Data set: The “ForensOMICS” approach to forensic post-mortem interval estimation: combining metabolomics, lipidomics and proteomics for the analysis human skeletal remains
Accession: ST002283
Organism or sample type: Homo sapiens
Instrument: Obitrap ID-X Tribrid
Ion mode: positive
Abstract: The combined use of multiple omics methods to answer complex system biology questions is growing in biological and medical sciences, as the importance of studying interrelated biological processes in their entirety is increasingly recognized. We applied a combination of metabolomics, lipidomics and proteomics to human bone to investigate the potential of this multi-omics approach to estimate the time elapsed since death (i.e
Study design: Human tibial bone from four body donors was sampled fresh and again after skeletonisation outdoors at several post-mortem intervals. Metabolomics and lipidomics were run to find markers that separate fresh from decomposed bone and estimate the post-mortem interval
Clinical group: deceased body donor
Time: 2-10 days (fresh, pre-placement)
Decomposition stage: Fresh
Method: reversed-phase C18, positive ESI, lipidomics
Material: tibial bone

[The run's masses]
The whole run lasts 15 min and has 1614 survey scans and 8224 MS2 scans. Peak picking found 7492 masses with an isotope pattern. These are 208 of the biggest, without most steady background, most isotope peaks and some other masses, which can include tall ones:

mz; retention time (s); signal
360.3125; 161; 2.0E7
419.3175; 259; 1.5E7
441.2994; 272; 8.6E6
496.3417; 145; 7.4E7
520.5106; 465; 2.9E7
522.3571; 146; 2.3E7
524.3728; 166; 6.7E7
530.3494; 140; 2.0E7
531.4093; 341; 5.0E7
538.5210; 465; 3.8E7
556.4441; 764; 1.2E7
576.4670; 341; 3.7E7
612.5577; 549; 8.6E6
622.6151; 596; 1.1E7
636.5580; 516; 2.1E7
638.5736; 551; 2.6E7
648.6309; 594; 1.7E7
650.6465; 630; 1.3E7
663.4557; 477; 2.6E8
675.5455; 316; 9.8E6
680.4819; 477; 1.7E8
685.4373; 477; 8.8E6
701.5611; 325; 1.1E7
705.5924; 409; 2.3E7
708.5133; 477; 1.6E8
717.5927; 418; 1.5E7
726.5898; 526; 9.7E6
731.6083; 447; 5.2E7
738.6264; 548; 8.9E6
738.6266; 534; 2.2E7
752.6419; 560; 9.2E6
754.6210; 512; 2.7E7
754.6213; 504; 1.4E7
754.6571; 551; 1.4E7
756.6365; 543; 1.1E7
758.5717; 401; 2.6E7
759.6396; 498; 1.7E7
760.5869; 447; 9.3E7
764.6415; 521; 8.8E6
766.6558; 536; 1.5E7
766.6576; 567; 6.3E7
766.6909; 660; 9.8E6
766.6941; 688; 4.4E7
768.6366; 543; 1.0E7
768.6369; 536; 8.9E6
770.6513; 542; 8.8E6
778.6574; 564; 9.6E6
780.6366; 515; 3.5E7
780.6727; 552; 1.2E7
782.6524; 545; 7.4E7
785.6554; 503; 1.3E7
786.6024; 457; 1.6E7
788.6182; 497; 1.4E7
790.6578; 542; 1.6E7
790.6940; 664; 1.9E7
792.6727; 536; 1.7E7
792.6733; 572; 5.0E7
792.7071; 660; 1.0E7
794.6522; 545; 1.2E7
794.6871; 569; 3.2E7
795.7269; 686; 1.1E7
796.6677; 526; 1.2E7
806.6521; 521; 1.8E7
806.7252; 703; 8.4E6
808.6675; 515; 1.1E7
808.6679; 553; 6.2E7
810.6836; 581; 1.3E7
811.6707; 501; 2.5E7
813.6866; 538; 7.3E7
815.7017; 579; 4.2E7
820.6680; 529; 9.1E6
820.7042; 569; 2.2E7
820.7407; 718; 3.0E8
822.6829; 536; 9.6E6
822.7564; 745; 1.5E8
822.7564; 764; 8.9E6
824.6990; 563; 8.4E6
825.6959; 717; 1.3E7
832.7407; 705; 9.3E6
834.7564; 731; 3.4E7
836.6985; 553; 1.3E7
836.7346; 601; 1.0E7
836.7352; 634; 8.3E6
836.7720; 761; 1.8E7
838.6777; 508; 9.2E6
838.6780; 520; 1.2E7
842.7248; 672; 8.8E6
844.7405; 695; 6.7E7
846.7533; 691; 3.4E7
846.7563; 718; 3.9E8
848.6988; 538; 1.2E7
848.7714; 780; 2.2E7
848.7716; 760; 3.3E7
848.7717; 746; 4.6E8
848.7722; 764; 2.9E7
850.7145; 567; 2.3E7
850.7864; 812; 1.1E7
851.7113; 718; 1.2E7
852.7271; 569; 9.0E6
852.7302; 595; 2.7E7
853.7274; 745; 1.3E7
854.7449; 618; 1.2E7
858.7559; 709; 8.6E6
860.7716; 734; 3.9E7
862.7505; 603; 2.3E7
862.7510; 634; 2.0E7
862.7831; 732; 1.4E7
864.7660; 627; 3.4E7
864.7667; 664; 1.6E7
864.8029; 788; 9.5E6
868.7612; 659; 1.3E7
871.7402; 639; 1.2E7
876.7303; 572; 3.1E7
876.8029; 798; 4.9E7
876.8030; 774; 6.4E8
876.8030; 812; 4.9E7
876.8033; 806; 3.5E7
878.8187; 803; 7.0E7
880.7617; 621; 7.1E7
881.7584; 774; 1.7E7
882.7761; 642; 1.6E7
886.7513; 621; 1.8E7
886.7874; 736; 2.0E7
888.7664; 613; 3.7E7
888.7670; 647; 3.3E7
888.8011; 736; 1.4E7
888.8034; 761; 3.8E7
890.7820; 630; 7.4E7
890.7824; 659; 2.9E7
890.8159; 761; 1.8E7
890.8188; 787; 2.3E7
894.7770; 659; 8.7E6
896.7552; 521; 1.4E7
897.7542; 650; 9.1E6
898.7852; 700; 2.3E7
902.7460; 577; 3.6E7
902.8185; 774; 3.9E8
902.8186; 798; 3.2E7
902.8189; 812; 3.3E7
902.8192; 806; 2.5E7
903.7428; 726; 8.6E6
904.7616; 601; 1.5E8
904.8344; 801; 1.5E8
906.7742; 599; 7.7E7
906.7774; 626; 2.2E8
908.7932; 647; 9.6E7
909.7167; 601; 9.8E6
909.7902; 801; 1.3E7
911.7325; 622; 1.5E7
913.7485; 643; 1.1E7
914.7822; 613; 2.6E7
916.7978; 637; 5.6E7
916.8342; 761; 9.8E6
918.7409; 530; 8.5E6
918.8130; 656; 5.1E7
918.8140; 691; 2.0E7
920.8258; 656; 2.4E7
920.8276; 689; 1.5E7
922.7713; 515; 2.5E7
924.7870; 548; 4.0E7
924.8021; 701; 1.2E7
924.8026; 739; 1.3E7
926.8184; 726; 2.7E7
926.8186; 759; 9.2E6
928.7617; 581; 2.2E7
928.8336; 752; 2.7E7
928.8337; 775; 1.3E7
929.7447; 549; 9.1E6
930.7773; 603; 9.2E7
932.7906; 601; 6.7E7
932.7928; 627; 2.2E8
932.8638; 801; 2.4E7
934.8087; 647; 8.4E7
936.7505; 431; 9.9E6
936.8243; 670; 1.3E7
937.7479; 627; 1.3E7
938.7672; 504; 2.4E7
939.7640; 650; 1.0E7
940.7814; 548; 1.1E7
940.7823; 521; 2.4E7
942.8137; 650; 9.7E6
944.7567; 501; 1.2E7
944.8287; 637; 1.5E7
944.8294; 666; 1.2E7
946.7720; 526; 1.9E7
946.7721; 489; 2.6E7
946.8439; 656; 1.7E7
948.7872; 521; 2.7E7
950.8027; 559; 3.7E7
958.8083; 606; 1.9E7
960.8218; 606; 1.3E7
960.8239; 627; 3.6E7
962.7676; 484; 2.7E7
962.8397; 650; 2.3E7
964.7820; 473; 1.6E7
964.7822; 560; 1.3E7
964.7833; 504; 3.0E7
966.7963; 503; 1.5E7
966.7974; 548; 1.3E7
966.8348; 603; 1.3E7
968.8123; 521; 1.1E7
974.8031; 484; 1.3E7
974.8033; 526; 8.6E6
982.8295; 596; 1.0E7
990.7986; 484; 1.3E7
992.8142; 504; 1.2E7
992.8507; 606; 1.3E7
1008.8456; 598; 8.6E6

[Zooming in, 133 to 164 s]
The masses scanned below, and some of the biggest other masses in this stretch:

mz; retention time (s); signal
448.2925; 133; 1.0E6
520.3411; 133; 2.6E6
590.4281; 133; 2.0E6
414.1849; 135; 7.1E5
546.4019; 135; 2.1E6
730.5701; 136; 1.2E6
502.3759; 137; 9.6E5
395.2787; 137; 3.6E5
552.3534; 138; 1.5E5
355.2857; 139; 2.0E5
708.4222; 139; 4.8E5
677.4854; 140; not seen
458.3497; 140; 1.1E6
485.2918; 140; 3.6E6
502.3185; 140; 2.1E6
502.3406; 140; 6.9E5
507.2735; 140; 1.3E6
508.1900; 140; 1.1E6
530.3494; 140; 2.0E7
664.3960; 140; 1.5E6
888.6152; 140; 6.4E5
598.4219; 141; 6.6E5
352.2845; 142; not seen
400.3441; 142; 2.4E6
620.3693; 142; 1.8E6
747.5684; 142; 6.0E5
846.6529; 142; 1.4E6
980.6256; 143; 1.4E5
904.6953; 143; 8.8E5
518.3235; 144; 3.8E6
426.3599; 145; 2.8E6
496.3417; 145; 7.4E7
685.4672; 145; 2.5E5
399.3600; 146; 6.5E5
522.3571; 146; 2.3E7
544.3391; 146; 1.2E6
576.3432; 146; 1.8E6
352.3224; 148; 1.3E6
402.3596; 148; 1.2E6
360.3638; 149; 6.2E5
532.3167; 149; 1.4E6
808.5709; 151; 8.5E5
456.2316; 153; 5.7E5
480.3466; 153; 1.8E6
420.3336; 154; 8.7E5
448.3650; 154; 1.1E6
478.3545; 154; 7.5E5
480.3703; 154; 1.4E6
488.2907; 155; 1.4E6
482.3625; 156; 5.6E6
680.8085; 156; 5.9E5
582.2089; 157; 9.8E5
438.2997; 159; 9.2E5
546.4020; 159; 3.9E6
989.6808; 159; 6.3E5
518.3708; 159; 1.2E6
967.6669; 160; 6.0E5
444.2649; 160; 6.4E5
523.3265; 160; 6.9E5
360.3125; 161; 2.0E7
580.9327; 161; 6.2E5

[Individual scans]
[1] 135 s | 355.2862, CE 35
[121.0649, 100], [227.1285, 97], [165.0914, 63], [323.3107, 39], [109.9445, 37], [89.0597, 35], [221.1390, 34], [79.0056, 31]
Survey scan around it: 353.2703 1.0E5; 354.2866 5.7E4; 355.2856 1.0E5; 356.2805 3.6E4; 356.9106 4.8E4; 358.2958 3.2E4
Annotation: Tentative composition C21H39O4+. A better scan would help confirm this. Confidence 0.69.
Assigned peaks: m/z 121.0649 C8H9O+; m/z 165.0914 C10H13O2+; m/z 227.1285 C12H19O4+

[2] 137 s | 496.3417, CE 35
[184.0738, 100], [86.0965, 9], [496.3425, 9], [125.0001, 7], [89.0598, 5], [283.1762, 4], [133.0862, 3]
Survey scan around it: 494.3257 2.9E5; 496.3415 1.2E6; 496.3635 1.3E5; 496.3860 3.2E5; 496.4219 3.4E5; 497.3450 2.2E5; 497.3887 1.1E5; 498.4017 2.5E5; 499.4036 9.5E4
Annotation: lysophosphatidylcholine; LPC 16:0; C24H50NO7P; [M+H]+. The spectrum gives chain length, not branching or attachment site.
Assigned peaks: m/z 86.0965 C5H12N+; m/z 125.0001 C2H6O4P+; m/z 184.0738 C5H15NO4P+; m/z 496.3425 C24H51NO7P+ precursor

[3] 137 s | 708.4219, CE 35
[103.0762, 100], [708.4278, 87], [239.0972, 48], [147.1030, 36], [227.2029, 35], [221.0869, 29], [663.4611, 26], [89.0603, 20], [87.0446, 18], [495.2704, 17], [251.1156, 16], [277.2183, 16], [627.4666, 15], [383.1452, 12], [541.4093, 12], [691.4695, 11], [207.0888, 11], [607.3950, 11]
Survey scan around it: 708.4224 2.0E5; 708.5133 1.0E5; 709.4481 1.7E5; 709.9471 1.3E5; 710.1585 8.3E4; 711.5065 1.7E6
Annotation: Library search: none. Formula: undetermined. By mass alone: 89.0603 C4H9O2+, 87.0446 C4H7O2+. Commonly read as 89.0603 (polyethylene glycol unit), though other structures fit.

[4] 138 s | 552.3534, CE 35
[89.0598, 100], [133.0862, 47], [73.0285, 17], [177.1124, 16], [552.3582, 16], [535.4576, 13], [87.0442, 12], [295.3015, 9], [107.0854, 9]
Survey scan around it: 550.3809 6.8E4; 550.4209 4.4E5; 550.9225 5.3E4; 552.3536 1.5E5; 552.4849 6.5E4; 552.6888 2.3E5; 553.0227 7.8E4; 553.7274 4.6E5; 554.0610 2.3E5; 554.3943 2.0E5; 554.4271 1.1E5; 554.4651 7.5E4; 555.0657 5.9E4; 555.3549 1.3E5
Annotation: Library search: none. Ranked ion formulas (unconfirmed): C30H50NO8+, score 0.61. Under C30H50NO8+: fragment formulas: 107.0854 C8H11+, 87.0442 C4H7O2+, 73.0285 C3H5O2+. The spectrum may be mixed.

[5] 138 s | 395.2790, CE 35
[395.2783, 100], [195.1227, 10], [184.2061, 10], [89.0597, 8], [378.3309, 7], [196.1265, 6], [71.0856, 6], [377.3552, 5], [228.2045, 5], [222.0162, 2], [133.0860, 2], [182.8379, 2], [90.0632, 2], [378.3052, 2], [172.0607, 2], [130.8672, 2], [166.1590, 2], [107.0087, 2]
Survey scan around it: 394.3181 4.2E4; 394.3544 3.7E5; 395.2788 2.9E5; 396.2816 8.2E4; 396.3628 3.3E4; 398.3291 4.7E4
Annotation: Tentative composition C21H40NaO5+. A better scan would help confirm this.

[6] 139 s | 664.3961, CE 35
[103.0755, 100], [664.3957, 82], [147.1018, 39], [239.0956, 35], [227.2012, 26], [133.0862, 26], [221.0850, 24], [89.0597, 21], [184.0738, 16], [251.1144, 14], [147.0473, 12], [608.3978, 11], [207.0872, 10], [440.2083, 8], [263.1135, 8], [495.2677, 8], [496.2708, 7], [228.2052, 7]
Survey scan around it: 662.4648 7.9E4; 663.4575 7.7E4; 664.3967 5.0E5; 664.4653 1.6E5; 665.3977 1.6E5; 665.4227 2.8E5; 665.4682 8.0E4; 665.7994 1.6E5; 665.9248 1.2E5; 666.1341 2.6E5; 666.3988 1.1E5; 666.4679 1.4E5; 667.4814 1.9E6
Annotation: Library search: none. Formula: undetermined. By mass alone: 147.1018 C7H15O3+, 103.0755 C5H11O2+, 89.0597 C4H9O2+. Commonly read as 89.0597 (polyethylene glycol unit), though other structures fit.

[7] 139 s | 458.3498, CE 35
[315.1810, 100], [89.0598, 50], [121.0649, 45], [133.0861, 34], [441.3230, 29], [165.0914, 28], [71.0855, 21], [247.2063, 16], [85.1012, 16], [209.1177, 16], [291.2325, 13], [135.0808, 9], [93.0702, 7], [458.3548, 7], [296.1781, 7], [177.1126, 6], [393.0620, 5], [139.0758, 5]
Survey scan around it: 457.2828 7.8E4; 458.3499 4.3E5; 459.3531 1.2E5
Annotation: Ion C25H48NO6+, likely [M+NH4]+ of C25H44O6; structure open. Confidence 0.98.
Assigned peaks: m/z 71.0855 C5H11+; m/z 85.1012 C6H13+; m/z 93.0702 C7H9+; m/z 121.0649 C8H9O+; m/z 135.0808 C9H11O+; m/z 139.0758 C8H11O2+; m/z 165.0914 C10H13O2+; m/z 209.1177 C12H17O3+; m/z 247.2063 C17H27O+; m/z 315.1810 C16H27O6+; m/z 441.3230 C25H45O6+ (loss of NH3)
Possible structures for C25H44O6 [M+NH4]+ (probability): CCCCCCC(C)(C)c1ccc(OCCOCCOCCOCCOCCO)cc1: 0.28; CCCCCCCCCc1ccc(OCCOCCOCCOCCOCCO)cc1: 0.14; other: 0.58

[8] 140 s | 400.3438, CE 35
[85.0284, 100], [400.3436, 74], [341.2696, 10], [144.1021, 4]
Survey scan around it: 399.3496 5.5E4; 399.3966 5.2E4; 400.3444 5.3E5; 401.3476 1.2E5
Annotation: Fragments are those of a acylcarnitine. Mass fits CAR 16:0, C23H45NO4, as [M+H]+. The spectrum gives chain length, not branching or attachment site.
Assigned peaks: m/z 85.0284 C4H5O2+; m/z 341.2696 C20H37O4+ (loss of C3H9N); m/z 400.3436 C23H46NO4+ precursor

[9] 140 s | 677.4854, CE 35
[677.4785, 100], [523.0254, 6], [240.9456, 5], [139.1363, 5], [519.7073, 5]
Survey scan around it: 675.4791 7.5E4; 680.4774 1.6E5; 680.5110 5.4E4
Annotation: Tentative composition C34H70NaO11+. Another ion of the same compound would help confirm this.

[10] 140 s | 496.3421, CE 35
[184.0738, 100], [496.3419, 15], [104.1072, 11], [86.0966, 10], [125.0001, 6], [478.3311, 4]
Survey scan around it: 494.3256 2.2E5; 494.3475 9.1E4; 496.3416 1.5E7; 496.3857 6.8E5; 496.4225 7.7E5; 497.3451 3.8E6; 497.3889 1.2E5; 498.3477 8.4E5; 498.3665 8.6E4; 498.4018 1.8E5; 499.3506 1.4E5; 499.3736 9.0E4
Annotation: [M+H]+ of LPC 16:0, C24H50NO7P (rule-based lipid annotation).
Assigned peaks: m/z 86.0966 C5H12N+; m/z 104.1072 C5H14NO+; m/z 125.0001 C2H6O4P+; m/z 184.0738 C5H15NO4P+; m/z 496.3419 C24H51NO7P+ precursor

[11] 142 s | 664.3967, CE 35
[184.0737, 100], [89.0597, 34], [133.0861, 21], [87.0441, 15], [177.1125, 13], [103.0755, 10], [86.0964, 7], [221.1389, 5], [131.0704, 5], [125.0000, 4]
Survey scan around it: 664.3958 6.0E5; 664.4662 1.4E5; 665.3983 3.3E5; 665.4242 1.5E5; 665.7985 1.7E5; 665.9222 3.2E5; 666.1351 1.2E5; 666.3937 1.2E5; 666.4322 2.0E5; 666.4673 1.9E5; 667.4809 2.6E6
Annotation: Fragments are those of a phosphatidylcholine. Mass fits PC 28:7, C36H58NO8P, as [M+H]+.
Assigned peaks: m/z 86.0964 C5H12N+; m/z 87.0441 C4H7O2+; m/z 103.0755 C5H11O2+; m/z 131.0704 C6H11O3+; m/z 184.0737 C5H15NO4P+

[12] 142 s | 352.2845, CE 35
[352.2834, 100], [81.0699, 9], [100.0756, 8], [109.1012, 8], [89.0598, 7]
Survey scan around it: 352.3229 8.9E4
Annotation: Tentative composition C21H38NO3+. Confidence 0.64.
Assigned peaks: m/z 81.0699 C6H9+; m/z 100.0756 C5H10NO+; m/z 109.1012 C8H13+; m/z 352.2834 C21H38NO3+ precursor
Possible structures for C21H37NO3 [M+H]+ (probability): C=CC(C)CCC1CCCC2(CCC(C)C(CCCNC(C)=O)O2)O1: 0.11; other: 0.89

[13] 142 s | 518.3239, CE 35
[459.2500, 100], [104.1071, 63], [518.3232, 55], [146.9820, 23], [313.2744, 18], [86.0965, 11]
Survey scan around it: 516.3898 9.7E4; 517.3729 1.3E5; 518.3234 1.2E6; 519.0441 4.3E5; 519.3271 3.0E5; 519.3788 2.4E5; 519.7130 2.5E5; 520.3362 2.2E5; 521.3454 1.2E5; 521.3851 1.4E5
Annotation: Elutes with scan 2, and together they fit one molecule, C24H50NO7P, as [M+H]+ there and [M+Na]+ here. [M+Na]+ of LPC 16:0, C24H50NO7P; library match, given at the level the spectrum supports. The spectrum gives chain length, not branching or attachment site.
Assigned peaks: m/z 86.0965 C5H12N+; m/z 104.1071 C5H14NO+; m/z 146.9820 C2H5NaO4P+; m/z 313.2744 C19H37O3+; m/z 459.2500 C21H41NaO7P+ (loss of C3H9N); m/z 518.3232 C24H50NNaO7P+ precursor

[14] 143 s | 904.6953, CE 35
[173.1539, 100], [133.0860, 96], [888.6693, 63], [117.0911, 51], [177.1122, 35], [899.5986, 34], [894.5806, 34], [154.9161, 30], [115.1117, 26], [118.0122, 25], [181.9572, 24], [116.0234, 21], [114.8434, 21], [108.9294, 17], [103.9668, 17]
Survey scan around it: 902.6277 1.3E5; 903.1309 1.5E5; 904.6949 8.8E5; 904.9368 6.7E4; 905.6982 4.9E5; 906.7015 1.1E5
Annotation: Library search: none. Formula: undetermined. By mass alone: 173.1539 C10H21O2+, 117.0911 C6H13O2+, 115.1117 C7H15O+.

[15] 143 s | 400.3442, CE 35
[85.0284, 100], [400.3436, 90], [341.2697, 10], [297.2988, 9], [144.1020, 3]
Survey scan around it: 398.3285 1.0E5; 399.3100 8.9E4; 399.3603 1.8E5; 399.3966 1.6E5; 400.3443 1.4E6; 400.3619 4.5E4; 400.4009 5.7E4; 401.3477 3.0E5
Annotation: Lipid: CAR 16:0 (C23H45NO4, [M+H]+).
Assigned peaks: m/z 85.0284 C4H5O2+; m/z 341.2697 C20H37O4+ (loss of C3H9N); m/z 400.3436 C23H46NO4+ precursor

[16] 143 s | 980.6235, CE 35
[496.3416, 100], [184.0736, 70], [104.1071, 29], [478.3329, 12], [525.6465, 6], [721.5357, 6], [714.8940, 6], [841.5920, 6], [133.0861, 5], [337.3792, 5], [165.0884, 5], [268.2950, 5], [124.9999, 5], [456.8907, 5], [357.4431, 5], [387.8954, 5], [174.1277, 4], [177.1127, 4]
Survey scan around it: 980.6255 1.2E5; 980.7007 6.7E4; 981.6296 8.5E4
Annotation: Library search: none. Formula: undetermined. By mass alone: 104.1071 C5H14NO+. Commonly read as 104.1071 (choline), though other structures fit.

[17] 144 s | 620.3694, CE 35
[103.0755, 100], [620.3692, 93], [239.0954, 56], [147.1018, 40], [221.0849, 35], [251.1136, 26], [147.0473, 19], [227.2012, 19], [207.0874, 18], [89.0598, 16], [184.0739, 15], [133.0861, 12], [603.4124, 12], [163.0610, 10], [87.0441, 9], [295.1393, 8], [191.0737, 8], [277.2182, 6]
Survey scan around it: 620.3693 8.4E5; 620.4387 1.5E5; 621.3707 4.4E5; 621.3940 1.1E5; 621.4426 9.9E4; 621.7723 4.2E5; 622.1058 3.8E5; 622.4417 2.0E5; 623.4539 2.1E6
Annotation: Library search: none. Formula: undetermined. By mass alone: 147.1018 C7H15O3+, 103.0755 C5H11O2+, 89.0598 C4H9O2+, 87.0441 C4H7O2+. Commonly read as 89.0598 (polyethylene glycol unit), though other structures fit.

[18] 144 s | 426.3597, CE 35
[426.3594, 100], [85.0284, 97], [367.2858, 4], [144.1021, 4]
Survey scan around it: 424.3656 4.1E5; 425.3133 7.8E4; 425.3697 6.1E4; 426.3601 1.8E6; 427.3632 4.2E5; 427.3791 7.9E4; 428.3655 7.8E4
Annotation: Ion formula C25H48NO4+; adduct and structure open. Confidence 1.00. Likely class: Fatty Acyls.
Assigned peaks: m/z 85.0284 C4H5O2+; m/z 367.2858 C22H39O4+ (loss of C3H9N); m/z 426.3594 C25H48NO4+ precursor

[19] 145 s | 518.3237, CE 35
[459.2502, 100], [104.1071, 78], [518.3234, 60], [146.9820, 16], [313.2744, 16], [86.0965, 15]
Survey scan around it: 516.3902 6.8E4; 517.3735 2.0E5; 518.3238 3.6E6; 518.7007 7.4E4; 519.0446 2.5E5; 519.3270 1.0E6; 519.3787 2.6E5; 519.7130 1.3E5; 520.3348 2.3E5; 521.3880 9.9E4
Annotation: Elutes with scan 2, and the two masses fit one molecule, C24H50NO7P, as [M+H]+ there and [M+Na]+ here. C24H50NO7P, seen as [M+Na]+: LPC 16:0. Belongs to lysophosphatidylcholine.
Assigned peaks: m/z 86.0965 C5H12N+; m/z 104.1071 C5H14NO+; m/z 146.9820 C2H5NaO4P+; m/z 313.2744 C19H37O3+; m/z 459.2502 C21H41NaO7P+ (loss of C3H9N); m/z 518.3234 C24H50NNaO7P+ precursor

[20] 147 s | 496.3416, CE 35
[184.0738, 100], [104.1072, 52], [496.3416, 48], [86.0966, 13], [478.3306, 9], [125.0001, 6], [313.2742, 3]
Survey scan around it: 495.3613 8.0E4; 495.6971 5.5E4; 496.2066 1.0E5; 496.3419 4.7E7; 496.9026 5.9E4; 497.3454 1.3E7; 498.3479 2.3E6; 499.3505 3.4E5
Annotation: [M+H]+ of LPC 16:0, C24H50NO7P (rule-based lipid annotation).
Assigned peaks: m/z 86.0966 C5H12N+; m/z 104.1072 C5H14NO+; m/z 125.0001 C2H6O4P+; m/z 184.0738 C5H15NO4P+; m/z 478.3306 C24H49NO6P+ (loss of H2O); m/z 496.3416 C24H51NO7P+ precursor

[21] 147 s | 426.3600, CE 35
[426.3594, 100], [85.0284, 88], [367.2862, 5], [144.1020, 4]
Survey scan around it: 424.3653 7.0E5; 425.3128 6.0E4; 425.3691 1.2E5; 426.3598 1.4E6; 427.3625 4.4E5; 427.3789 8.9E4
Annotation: Ion formula C25H48NO4+; adduct and structure open. Confidence 1.00. Likely class: Fatty Acyls.
Assigned peaks: m/z 85.0284 C4H5O2+; m/z 144.1020 C7H14NO2+; m/z 426.3594 C25H48NO4+ precursor

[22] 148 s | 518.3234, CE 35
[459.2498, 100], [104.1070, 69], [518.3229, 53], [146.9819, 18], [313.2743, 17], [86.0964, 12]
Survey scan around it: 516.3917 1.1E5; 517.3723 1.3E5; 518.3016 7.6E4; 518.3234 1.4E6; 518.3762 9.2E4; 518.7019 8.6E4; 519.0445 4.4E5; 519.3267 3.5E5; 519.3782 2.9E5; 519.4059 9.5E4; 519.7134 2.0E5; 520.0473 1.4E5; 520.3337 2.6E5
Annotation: Appears at about the same time as scan 2, and together they fit one molecule, C24H50NO7P, as [M+H]+ there and [M+Na]+ here. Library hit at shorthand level: LPC 16:0 | C24H50NO7P | [M+Na]+.
Assigned peaks: m/z 86.0964 C5H12N+; m/z 104.1070 C5H14NO+; m/z 146.9819 C2H5NaO4P+; m/z 313.2743 C19H37O3+; m/z 459.2498 C21H41NaO7P+ (loss of C3H9N); m/z 518.3229 C24H50NNaO7P+ precursor

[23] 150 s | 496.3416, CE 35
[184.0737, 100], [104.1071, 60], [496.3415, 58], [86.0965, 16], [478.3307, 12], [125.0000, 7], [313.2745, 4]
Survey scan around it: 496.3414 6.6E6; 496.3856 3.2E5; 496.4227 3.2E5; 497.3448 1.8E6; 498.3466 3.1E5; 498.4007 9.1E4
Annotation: [M+H]+ of LPC 16:0, C24H50NO7P (rule-based lipid annotation). The spectrum gives chain length, not branching or attachment site.
Assigned peaks: m/z 86.0965 C5H12N+; m/z 104.1071 C5H14NO+; m/z 125.0000 C2H6O4P+; m/z 184.0737 C5H15NO4P+; m/z 313.2745 C19H37O3+; m/z 478.3307 C24H49NO6P+ (loss of H2O); m/z 496.3415 C24H51NO7P+ precursor

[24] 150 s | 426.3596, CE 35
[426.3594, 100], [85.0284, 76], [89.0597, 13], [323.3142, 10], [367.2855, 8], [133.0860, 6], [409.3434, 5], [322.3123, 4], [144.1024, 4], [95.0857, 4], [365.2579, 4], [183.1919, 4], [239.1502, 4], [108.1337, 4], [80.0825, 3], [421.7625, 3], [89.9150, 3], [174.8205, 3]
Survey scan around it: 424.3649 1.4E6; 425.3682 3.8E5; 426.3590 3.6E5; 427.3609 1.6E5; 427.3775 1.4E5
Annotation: Level 3: CAR 18:1 | C25H47NO4 | [M+H]+. The chain is known only by its carbons and double bonds.
Assigned peaks: m/z 85.0284 C4H5O2+; m/z 95.0857 C7H11+; m/z 144.1024 C7H14NO2+; m/z 367.2855 C22H39O4+ (loss of C3H9N); m/z 426.3594 C25H48NO4+ precursor

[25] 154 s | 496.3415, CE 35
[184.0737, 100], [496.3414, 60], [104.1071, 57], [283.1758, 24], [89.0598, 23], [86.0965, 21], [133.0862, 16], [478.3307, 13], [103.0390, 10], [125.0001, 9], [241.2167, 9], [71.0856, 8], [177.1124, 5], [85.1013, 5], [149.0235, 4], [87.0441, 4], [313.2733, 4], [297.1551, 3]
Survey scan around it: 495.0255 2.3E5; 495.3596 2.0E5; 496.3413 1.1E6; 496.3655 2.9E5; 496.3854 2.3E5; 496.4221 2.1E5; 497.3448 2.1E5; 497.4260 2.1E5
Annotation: Fragments are those of a lysophosphatidylcholine. Mass fits LPC 16:0, C24H50NO7P, as [M+H]+.
Assigned peaks: m/z 71.0856 C5H11+; m/z 85.1013 C6H13+; m/z 86.0965 C5H12N+; m/z 103.0390 C4H7O3+; m/z 104.1071 C5H14NO+; m/z 125.0001 C2H6O4P+; m/z 184.0737 C5H15NO4P+; m/z 241.2167 C15H29O2+; m/z 478.3307 C24H49NO6P+ (loss of H2O); m/z 496.3414 C24H51NO7P+ precursor

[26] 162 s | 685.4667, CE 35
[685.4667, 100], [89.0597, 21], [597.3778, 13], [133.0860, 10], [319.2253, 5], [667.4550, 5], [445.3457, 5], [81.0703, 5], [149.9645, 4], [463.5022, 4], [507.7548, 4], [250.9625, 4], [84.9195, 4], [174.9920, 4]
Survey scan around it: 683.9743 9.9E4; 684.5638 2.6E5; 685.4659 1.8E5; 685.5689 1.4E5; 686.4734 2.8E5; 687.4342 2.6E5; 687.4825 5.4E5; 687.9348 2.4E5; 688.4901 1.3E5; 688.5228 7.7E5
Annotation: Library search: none. Formula: undetermined. Losses from the precursor: H2O to 667.4550. By mass alone: 89.0597 C4H9O2+, 81.0703 C6H9+. Commonly read as 89.0597 (polyethylene glycol unit), though other structures fit.

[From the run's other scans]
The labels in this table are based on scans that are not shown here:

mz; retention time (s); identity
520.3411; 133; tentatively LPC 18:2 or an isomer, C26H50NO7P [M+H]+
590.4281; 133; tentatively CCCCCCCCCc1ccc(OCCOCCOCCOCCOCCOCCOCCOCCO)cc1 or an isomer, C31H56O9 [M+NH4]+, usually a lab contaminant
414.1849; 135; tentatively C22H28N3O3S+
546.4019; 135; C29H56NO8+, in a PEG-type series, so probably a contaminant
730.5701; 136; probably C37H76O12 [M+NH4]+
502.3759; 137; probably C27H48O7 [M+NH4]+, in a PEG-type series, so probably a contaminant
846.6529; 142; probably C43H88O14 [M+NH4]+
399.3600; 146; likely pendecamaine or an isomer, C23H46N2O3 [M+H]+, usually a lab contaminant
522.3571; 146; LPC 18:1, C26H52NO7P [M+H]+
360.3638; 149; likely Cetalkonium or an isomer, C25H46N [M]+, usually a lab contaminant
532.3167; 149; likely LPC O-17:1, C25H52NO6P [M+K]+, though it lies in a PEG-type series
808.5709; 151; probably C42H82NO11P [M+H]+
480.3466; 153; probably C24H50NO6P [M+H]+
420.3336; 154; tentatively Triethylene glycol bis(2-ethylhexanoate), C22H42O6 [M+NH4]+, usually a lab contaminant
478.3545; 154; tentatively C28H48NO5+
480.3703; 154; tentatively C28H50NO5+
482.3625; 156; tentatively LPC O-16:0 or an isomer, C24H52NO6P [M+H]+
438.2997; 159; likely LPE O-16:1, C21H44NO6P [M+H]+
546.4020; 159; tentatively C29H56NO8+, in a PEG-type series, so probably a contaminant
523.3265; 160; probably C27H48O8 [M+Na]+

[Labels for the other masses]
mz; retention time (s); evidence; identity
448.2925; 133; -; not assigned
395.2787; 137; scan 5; tentatively C21H40NaO5+
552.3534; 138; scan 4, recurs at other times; not assigned (perhaps background, or a peak's tail)
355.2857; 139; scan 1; tentatively C21H39O4+
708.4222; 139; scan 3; not assigned
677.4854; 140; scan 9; tentatively C34H70NaO11+ (not in the survey scan, so doubtful)
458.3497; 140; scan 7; probably C25H44O6 [M+NH4]+, in a PEG-type series, so probably a contaminant
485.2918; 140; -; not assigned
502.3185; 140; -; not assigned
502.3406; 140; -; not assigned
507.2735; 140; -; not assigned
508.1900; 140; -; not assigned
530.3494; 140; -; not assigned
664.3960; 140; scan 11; PC 28:7, C36H58NO8P [M+H]+, though it lies in a PEG-type series
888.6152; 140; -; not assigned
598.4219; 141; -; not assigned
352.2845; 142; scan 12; tentatively C21H38NO3+ (not in the survey scan, so doubtful)
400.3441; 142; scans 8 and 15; CAR 16:0, C23H45NO4 [M+H]+
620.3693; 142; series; likely an ethoxylated polymer, in a series 44.026 Da apart in neutral mass
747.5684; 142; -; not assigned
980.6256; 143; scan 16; not assigned
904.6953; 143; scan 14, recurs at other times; not assigned (perhaps background, or a peak's tail)
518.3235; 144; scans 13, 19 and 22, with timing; probably [M+Na]+ of the molecule that gives 496.3417 (LPC 16:0)
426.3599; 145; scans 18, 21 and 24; CAR 18:1, C25H47NO4 [M+H]+
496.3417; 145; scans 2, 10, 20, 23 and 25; LPC 16:0, C24H50NO7P [M+H]+
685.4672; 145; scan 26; not assigned
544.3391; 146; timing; probably [M+Na]+ of the molecule that gives 522.3571 (LPC 18:1)
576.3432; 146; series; likely an ethoxylated polymer, in a series 44.026 Da apart in neutral mass
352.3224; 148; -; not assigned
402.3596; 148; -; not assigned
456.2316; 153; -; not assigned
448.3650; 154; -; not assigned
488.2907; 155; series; likely an ethoxylated polymer, in a series 44.026 Da apart in neutral mass
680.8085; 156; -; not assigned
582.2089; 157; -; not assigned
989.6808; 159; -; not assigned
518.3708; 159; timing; probably [M+NH4]+ of the molecule that gives 523.3265 (C27H48O8)
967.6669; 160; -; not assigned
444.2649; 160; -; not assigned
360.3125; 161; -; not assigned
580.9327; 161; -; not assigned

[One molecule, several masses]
- At 145 s, 2 masses probably come from one molecule, LPC 16:0 (C24H50NO7P): 496.3417 [M+H]+ and 518.3235 [M+Na]+.
- At 146 s, 2 masses probably come from one molecule, LPC 18:1 (C26H52NO7P): 522.3571 [M+H]+ and 544.3391 [M+Na]+.
- At 160 s, 2 masses probably come from one molecule, C27H48O8: 523.3265 [M+Na]+ and 518.3708 [M+NH4]+.